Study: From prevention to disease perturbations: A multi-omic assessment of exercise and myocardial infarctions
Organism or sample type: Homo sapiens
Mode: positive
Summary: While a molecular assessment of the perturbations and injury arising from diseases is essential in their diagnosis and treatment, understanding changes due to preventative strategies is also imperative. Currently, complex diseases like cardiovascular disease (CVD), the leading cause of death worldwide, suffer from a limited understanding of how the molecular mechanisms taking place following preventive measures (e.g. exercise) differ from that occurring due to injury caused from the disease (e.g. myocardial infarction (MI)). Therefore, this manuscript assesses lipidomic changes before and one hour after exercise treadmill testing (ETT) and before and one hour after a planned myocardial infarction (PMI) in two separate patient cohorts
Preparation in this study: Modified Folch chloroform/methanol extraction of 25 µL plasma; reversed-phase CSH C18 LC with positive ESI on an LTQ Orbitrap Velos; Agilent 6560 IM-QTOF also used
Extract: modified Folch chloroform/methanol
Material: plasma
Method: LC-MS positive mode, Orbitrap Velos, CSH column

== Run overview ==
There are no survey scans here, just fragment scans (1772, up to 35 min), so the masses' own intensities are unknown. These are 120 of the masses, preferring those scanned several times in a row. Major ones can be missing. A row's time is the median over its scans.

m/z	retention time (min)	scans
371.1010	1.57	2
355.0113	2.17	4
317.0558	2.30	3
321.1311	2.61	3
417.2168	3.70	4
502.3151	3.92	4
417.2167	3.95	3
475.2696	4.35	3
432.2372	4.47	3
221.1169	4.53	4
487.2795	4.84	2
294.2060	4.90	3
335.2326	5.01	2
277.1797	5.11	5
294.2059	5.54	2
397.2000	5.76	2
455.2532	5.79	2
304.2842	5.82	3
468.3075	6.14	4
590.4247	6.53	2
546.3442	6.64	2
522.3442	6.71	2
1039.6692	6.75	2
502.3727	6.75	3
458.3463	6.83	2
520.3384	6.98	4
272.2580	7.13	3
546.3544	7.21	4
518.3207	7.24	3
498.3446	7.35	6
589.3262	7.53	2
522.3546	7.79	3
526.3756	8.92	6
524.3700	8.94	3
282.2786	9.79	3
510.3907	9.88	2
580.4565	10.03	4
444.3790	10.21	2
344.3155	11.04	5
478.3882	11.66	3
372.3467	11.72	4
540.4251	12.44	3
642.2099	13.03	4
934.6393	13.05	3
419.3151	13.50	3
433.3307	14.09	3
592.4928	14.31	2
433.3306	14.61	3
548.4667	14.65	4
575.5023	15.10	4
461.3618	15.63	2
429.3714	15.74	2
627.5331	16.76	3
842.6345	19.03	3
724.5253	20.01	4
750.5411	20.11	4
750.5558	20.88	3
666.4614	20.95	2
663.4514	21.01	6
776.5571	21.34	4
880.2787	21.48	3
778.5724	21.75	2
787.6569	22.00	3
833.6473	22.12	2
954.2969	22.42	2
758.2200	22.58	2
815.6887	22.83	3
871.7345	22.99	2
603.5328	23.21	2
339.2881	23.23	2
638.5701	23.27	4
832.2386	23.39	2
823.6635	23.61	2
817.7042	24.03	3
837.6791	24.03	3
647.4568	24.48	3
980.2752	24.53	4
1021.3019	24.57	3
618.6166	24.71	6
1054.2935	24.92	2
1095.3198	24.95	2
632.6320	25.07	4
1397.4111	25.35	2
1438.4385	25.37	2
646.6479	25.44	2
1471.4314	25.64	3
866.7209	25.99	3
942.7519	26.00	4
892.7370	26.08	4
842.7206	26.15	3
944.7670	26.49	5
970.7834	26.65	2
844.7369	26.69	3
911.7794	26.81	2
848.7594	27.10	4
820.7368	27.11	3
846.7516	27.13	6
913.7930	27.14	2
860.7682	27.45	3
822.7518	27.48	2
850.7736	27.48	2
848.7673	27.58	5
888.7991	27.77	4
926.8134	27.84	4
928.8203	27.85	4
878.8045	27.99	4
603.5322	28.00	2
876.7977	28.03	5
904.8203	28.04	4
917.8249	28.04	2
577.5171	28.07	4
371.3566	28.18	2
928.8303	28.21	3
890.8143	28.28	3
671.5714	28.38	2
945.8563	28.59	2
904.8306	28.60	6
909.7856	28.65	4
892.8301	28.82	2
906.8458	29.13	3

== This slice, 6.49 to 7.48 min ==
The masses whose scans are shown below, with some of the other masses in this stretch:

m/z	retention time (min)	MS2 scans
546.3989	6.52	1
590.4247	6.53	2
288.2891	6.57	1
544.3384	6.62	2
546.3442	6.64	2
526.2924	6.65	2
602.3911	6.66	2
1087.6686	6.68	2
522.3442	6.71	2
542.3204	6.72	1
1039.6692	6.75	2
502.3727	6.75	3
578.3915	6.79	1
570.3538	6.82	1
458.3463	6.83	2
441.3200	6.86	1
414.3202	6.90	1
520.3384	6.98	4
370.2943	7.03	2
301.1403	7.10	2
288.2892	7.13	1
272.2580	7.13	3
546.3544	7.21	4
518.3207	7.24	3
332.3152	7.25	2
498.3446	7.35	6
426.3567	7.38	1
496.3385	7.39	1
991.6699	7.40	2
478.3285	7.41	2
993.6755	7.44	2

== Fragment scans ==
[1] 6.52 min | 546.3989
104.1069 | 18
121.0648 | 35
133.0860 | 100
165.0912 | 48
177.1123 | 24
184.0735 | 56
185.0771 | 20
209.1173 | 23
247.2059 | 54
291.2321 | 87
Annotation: Fragments with one fitting formula: 165.0912 C10H13O2+, 133.0860 C6H13O3+, 121.0648 C8H9O+, 104.1069 C5H14NO+. Commonly read as 133.0860 (polyethylene glycol unit), 104.1069 (choline), though other structures fit.

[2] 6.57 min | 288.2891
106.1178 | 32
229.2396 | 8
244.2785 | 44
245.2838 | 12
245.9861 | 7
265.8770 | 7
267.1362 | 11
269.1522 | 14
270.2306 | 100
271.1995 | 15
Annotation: Tentative composition C17H38NO2+.

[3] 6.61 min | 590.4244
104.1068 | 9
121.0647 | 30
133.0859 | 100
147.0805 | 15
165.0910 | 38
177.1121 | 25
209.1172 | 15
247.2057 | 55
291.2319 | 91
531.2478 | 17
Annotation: Tentatively CCCCCCCCCc1ccc(OCCOCCOCCOCCOCCOCCOCCOCCO)cc1 or a related isomer (C31H56O9, [M+NH4]+).
Peaks: 121.0647 C8H9O+; 147.0805 C10H11O+; 165.0910 C10H13O2+; 209.1172 C12H17O3+; 247.2057 C17H27O+; 291.2319 C19H31O2+
Candidates for C31H56O9 [M+NH4]+, with the chance of each: 0.40 CCCCCCCCCc1ccc(OCCOCCOCCOCCOCCOCCOCCOCCO)cc1; 0.08 CCCCCCC(C)(C)c1ccc(OCCOCCOCCOCCOCCOCCOCCOCCO)cc1; 0.04 CCCCC(CCCC)c1ccc(OCCOCCOCCOCCOCCOCCOCCOCCO)cc1; 0.04 CCC(C)CCC(CC)c1ccc(OCCOCCOCCOCCOCCOCCOCCOCCO)cc1; 0.44 other

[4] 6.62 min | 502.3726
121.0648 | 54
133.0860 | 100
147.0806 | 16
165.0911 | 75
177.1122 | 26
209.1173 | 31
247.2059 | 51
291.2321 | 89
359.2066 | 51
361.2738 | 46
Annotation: Tentatively CCCCCCCCCc1ccc(OCCOCCOCCOCCOCCOCCO)cc1 or a related isomer (C27H48O7, [M+NH4]+).
Peaks: 121.0648 C8H9O+; 147.0806 C10H11O+; 165.0911 C10H13O2+; 209.1173 C12H17O3+; 247.2059 C17H27O+; 359.2066 C18H31O7+
Candidates for C27H48O7 [M+NH4]+, with the chance of each: 0.37 CCCCCCCCCc1ccc(OCCOCCOCCOCCOCCOCCO)cc1; 0.29 CCCCCCC(C)(C)c1ccc(OCCOCCOCCOCCOCCOCCO)cc1; 0.04 CCC(C)CCC(CC)c1ccc(OCCOCCOCCOCCOCCOCCO)cc1; 0.30 other

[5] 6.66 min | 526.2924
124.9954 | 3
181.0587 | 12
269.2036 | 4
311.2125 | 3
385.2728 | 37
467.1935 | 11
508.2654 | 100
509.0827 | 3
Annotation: LPE 22:6, C27H44NO7P, [M+H]+; lysophosphatidylethanolamine by its class-specific fragments.
Peaks: 385.2728 C25H37O3+

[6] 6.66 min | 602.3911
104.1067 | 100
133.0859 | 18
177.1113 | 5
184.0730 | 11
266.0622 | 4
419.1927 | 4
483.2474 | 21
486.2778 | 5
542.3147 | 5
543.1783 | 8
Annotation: Fragments with one fitting formula: 133.0859 C6H13O3+, 104.1067 C5H14NO+. Commonly read as 133.0859 (polyethylene glycol unit), 104.1067 (choline), though other structures fit.

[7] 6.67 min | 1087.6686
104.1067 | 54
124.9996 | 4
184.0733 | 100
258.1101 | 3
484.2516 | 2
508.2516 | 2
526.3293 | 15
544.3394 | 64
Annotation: Tentative composition C56H101N2O14P2+.
Peaks: 104.1067 C5H14NO+; 124.9996 C2H6O4P+; 184.0733 C5H15NO4P+

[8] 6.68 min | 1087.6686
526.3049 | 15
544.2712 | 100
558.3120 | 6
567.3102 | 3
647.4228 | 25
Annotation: Ion formula C56H101N2O14P2+; adduct and structure open. This scan alone may not settle the call. Some main peaks are unassigned, so the spectrum may be mixed.

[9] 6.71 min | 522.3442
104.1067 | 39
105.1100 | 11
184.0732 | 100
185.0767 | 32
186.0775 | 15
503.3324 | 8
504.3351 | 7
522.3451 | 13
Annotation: Tentatively the lipid LPC 18:2 (C26H50NO7P, [M+H]+). The selected precursor is its M+2 isotope peak.

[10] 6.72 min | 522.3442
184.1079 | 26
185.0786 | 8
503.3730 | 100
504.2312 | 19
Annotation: Tentative composition C26H51NO7P+. The selected precursor is its M+2 isotope peak.

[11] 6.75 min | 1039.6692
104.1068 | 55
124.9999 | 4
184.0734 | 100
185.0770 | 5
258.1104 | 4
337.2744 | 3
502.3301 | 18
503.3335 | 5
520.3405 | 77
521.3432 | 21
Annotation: Tentative composition C52H101N2O14P2+.
Peaks: 104.1068 C5H14NO+; 184.0734 C5H15NO4P+

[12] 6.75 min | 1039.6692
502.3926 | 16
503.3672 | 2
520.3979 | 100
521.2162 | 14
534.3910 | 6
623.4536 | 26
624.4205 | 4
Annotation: Tentative composition C52H101N2O14P2+. This scan alone may not settle the call. Some main peaks are unassigned, so the spectrum may be mixed.

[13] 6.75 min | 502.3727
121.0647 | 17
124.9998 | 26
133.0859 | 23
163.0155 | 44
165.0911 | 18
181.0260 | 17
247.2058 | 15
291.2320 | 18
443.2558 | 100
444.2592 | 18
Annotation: Tentative composition C27H52NO7+.

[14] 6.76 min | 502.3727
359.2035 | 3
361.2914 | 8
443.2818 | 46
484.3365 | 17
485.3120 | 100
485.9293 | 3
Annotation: Tentative composition C27H52NO7+. This scan alone may not settle the call. Some main peaks are unassigned, so the spectrum may be mixed.

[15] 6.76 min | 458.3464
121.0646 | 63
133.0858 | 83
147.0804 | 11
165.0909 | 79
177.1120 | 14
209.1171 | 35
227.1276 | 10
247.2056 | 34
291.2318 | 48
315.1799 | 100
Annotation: Likely formula C25H44O6 ([M+NH4]+, ion C25H48NO6+). Likely class: Benzene and substituted derivatives.
Peaks: 121.0646 C8H9O+; 147.0804 C10H11O+; 165.0909 C10H13O2+; 209.1171 C12H17O3+; 227.1276 C12H19O4+; 247.2056 C17H27O+; 315.1799 C16H27O6+
Candidates for C25H44O6 [M+NH4]+, with the chance of each: 0.43 CCCCCCC(C)(C)c1ccc(OCCOCCOCCOCCOCCO)cc1; 0.11 CCCCCCCCCc1ccc(OCCOCCOCCOCCOCCO)cc1; 0.04 CCCCCC(C)(CC)c1ccc(OCCOCCOCCOCCOCCO)cc1; 0.04 CCC(C)CCC(CC)c1ccc(OCCOCCOCCOCCOCCO)cc1; 0.38 other

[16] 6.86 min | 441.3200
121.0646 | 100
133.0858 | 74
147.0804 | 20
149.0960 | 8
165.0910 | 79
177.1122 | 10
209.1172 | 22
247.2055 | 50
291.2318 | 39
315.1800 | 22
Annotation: Elutes with scan 15, and together they fit one molecule, C25H44O6, as [M+NH4]+ there and [M+H]+ here. Tentatively CCCCCCCCCc1ccc(OCCOCCOCCOCCOCCO)cc1 or a related isomer (C25H44O6, [M+H]+). Likely class: Phenol ethers.
Peaks: 121.0646 C8H9O+; 147.0804 C10H11O+; 149.0960 C10H13O+; 165.0910 C10H13O2+; 209.1172 C12H17O3+; 247.2055 C17H27O+; 291.2318 C19H31O2+; 315.1800 C16H27O6+
Candidates for C25H44O6 [M+H]+, with the chance of each: 0.21 CCCCCCCCCc1ccc(OCCOCCOCCOCCOCCO)cc1; 0.09 CCCCCCC(C)(C)c1ccc(OCCOCCOCCOCCOCCO)cc1; 0.04 CCC(C)CCC(CC)c1ccc(OCCOCCOCCOCCOCCO)cc1; 0.66 other

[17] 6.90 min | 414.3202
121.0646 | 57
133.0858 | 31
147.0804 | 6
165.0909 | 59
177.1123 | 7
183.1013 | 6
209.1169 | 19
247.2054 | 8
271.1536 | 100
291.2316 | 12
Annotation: Likely formula C23H40O5 ([M+NH4]+, ion C23H44NO5+).
Peaks: 121.0646 C8H9O+; 147.0804 C10H11O+; 165.0909 C10H13O2+; 183.1013 C10H15O3+; 209.1169 C12H17O3+; 271.1536 C14H23O5+

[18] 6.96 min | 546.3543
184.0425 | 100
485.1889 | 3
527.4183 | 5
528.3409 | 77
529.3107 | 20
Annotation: Tentative composition C28H53NO7P+. This scan alone may not settle the call.

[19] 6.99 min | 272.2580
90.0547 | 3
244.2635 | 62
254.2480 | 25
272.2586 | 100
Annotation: Likely formula C16H33NO2 ([M+H]+, ion C16H34NO2+).
Peaks: 90.0547 C3H8NO2+; 244.2635 C15H34NO+ loss of CO; 254.2480 C16H32NO+ loss of H2O; 272.2586 C16H34NO2+ (precursor)

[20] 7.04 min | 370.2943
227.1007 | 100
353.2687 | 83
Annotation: Tentative composition C21H40NO4+. Some main peaks are unassigned, so the spectrum may be mixed.

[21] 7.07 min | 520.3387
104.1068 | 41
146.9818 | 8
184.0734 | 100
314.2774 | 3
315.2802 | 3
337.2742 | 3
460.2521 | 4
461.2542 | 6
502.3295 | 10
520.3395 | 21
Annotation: Likely formula C26H50NO7P ([M+H]+, ion C26H51NO7P+).
Peaks: 104.1068 C5H14NO+; 184.0734 C5H15NO4P+; 502.3295 C26H49NO6P+ loss of H2O; 520.3395 C26H51NO7P+ (precursor)

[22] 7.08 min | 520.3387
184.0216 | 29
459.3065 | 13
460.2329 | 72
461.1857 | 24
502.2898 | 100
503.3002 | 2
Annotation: Ion formula C26H51NO7P+; adduct and structure open. This scan alone may not settle the call. Some main peaks are unassigned, so the spectrum may be mixed.

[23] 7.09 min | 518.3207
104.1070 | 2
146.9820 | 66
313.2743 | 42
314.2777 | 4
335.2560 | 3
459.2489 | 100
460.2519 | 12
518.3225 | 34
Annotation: Tentatively the lipid LPC 16:0 (C24H50NO7P, [M+Na]+).
Peaks: 146.9820 C2H5NaO4P+; 313.2743 C19H37O3+; 459.2489 C21H41NaO7P+ loss of C3H9N; 518.3225 C24H50NNaO7P+ (precursor)

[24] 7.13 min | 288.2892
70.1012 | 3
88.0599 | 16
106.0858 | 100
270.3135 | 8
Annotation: Ion formula C17H38NO2+; adduct and structure open.
Peaks: 106.0858 C4H12NO2+

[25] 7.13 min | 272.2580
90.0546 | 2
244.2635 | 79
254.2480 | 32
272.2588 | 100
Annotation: Likely formula C16H33NO2 ([M+H]+, ion C16H34NO2+).
Peaks: 244.2635 C15H34NO+ loss of CO; 254.2480 C16H32NO+ loss of H2O; 272.2588 C16H34NO2+ (precursor)

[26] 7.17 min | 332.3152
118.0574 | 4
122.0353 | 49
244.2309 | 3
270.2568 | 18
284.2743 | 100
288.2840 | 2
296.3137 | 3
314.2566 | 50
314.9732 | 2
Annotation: Tentative composition C19H42NO3+. This scan alone may not settle the call.

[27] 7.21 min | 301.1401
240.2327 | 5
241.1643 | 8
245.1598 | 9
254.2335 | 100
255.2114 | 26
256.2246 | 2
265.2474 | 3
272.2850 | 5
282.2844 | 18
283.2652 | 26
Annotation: Tentative composition C16H22NaO4+. This scan alone may not settle the call.

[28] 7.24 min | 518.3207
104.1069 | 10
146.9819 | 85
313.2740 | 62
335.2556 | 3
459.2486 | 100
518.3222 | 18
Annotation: Tentatively the lipid LPC 16:0 (C24H50NO7P, [M+Na]+).
Peaks: 104.1069 C5H14NO+; 146.9819 C2H5NaO4P+; 313.2740 C19H37O3+; 459.2486 C21H41NaO7P+ loss of C3H9N; 518.3222 C24H50NNaO7P+ (precursor)

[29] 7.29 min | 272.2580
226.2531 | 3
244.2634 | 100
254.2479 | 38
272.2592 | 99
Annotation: Likely formula C16H33NO2 ([M+H]+, ion C16H34NO2+).
Peaks: 244.2634 C15H34NO+ loss of CO; 254.2479 C16H32NO+ loss of H2O; 272.2592 C16H34NO2+ (precursor)

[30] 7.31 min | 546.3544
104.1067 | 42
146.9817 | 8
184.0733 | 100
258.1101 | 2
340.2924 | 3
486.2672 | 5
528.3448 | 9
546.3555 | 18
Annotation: Probably LPC 20:3, C28H52NO7P, as [M+H]+.
Peaks: 104.1067 C5H14NO+; 184.0733 C5H15NO4P+; 528.3448 C28H51NO6P+ loss of H2O; 546.3555 C28H53NO7P+ (precursor)

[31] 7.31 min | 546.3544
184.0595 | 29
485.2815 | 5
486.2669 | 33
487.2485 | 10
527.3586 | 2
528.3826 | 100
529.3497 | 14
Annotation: Ion formula C28H53NO7P+; adduct and structure open. This scan alone may not settle the call. Some main peaks are unassigned, so the spectrum may be mixed.

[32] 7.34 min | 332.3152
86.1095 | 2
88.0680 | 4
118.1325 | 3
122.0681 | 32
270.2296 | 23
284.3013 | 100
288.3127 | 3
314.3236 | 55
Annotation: Tentative composition C19H42NO3+. This scan alone may not settle the call.

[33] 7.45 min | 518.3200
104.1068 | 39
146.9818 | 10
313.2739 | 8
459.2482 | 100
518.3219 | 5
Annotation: Probably LPC 16:0, C24H50NO7P, as [M+Na]+.
Peaks: 104.1068 C5H14NO+; 146.9818 C2H5NaO4P+; 313.2739 C19H37O3+; 459.2482 C21H41NaO7P+ loss of C3H9N; 518.3219 C24H50NNaO7P+ (precursor)

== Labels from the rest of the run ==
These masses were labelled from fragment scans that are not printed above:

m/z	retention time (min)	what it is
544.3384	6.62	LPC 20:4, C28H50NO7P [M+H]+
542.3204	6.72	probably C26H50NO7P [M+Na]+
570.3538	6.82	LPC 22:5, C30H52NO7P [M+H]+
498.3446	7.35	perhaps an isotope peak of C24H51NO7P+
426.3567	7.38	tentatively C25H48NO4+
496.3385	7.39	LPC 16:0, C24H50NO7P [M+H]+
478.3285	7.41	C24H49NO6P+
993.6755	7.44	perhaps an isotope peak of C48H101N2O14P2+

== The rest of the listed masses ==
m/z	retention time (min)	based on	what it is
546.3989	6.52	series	probably an ethoxylated polymer, in a series 44.026 Da apart in neutral mass
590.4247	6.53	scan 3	tentatively CCCCCCCCCc1ccc(OCCOCCOCCOCCOCCOCCOCCOCCO)cc1 or an isomer, C31H56O9 [M+NH4]+, usually a lab contaminant
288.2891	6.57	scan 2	tentatively C17H38NO2+
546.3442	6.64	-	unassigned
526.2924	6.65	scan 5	LPE 22:6, C27H44NO7P [M+H]+
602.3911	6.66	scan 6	unassigned
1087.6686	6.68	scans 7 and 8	tentatively C56H101N2O14P2+
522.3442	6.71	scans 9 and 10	perhaps an isotope peak of C26H51NO7P+
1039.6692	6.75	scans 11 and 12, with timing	probably [2M+H]+ of the molecule that gives 542.3204 (C26H50NO7P)
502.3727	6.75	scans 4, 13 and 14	tentatively CCCCCCCCCc1ccc(OCCOCCOCCOCCOCCOCCO)cc1 or an isomer, C27H48O7 [M+NH4]+, usually a lab contaminant
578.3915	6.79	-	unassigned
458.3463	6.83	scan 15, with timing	probably [M+NH4]+ of the molecule that gives 441.3200 (tentatively CCCCCCCCCc1ccc(OCCOCCOCCOCCOCCO)cc1 or an isomer), usually a lab contaminant
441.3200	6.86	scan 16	tentatively CCCCCCCCCc1ccc(OCCOCCOCCOCCOCCO)cc1 or an isomer, C25H44O6 [M+H]+, usually a lab contaminant
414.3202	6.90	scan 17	probably C23H40O5 [M+NH4]+, in a PEG-type series, so probably a contaminant
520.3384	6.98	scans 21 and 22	probably C26H50NO7P [M+H]+
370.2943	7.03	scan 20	tentatively C21H40NO4+ (the spectrum may be mixed), in a PEG-type series, so probably a contaminant
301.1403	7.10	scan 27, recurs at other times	tentatively C16H22NaO4+ (perhaps background, or a peak's tail)
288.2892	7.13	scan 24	C17H38NO2+
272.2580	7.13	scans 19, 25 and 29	probably C16H33NO2 [M+H]+
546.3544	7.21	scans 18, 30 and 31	likely LPC 20:3, C28H52NO7P [M+H]+
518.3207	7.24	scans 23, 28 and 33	likely LPC 16:0, C24H50NO7P [M+Na]+
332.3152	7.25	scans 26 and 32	tentatively C19H42NO3+
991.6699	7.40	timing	probably [2M+H]+ of the molecule that gives 496.3385 (LPC 16:0)

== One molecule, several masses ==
- At 6.72 min, 2 masses probably come from one molecule, C26H50NO7P: 542.3204 [M+Na]+ and 1039.6692 [2M+H]+.
- At 6.86 min, 2 masses probably come from one molecule, tentatively CCCCCCCCCc1ccc(OCCOCCOCCOCCOCCO)cc1 or an isomer (C25H44O6), usually a lab contaminant: 441.3200 [M+H]+ and 458.3463 [M+NH4]+.
- At 7.39 min, 2 masses probably come from one molecule, LPC 16:0 (C24H50NO7P): 496.3385 [M+H]+ and 991.6699 [2M+H]+.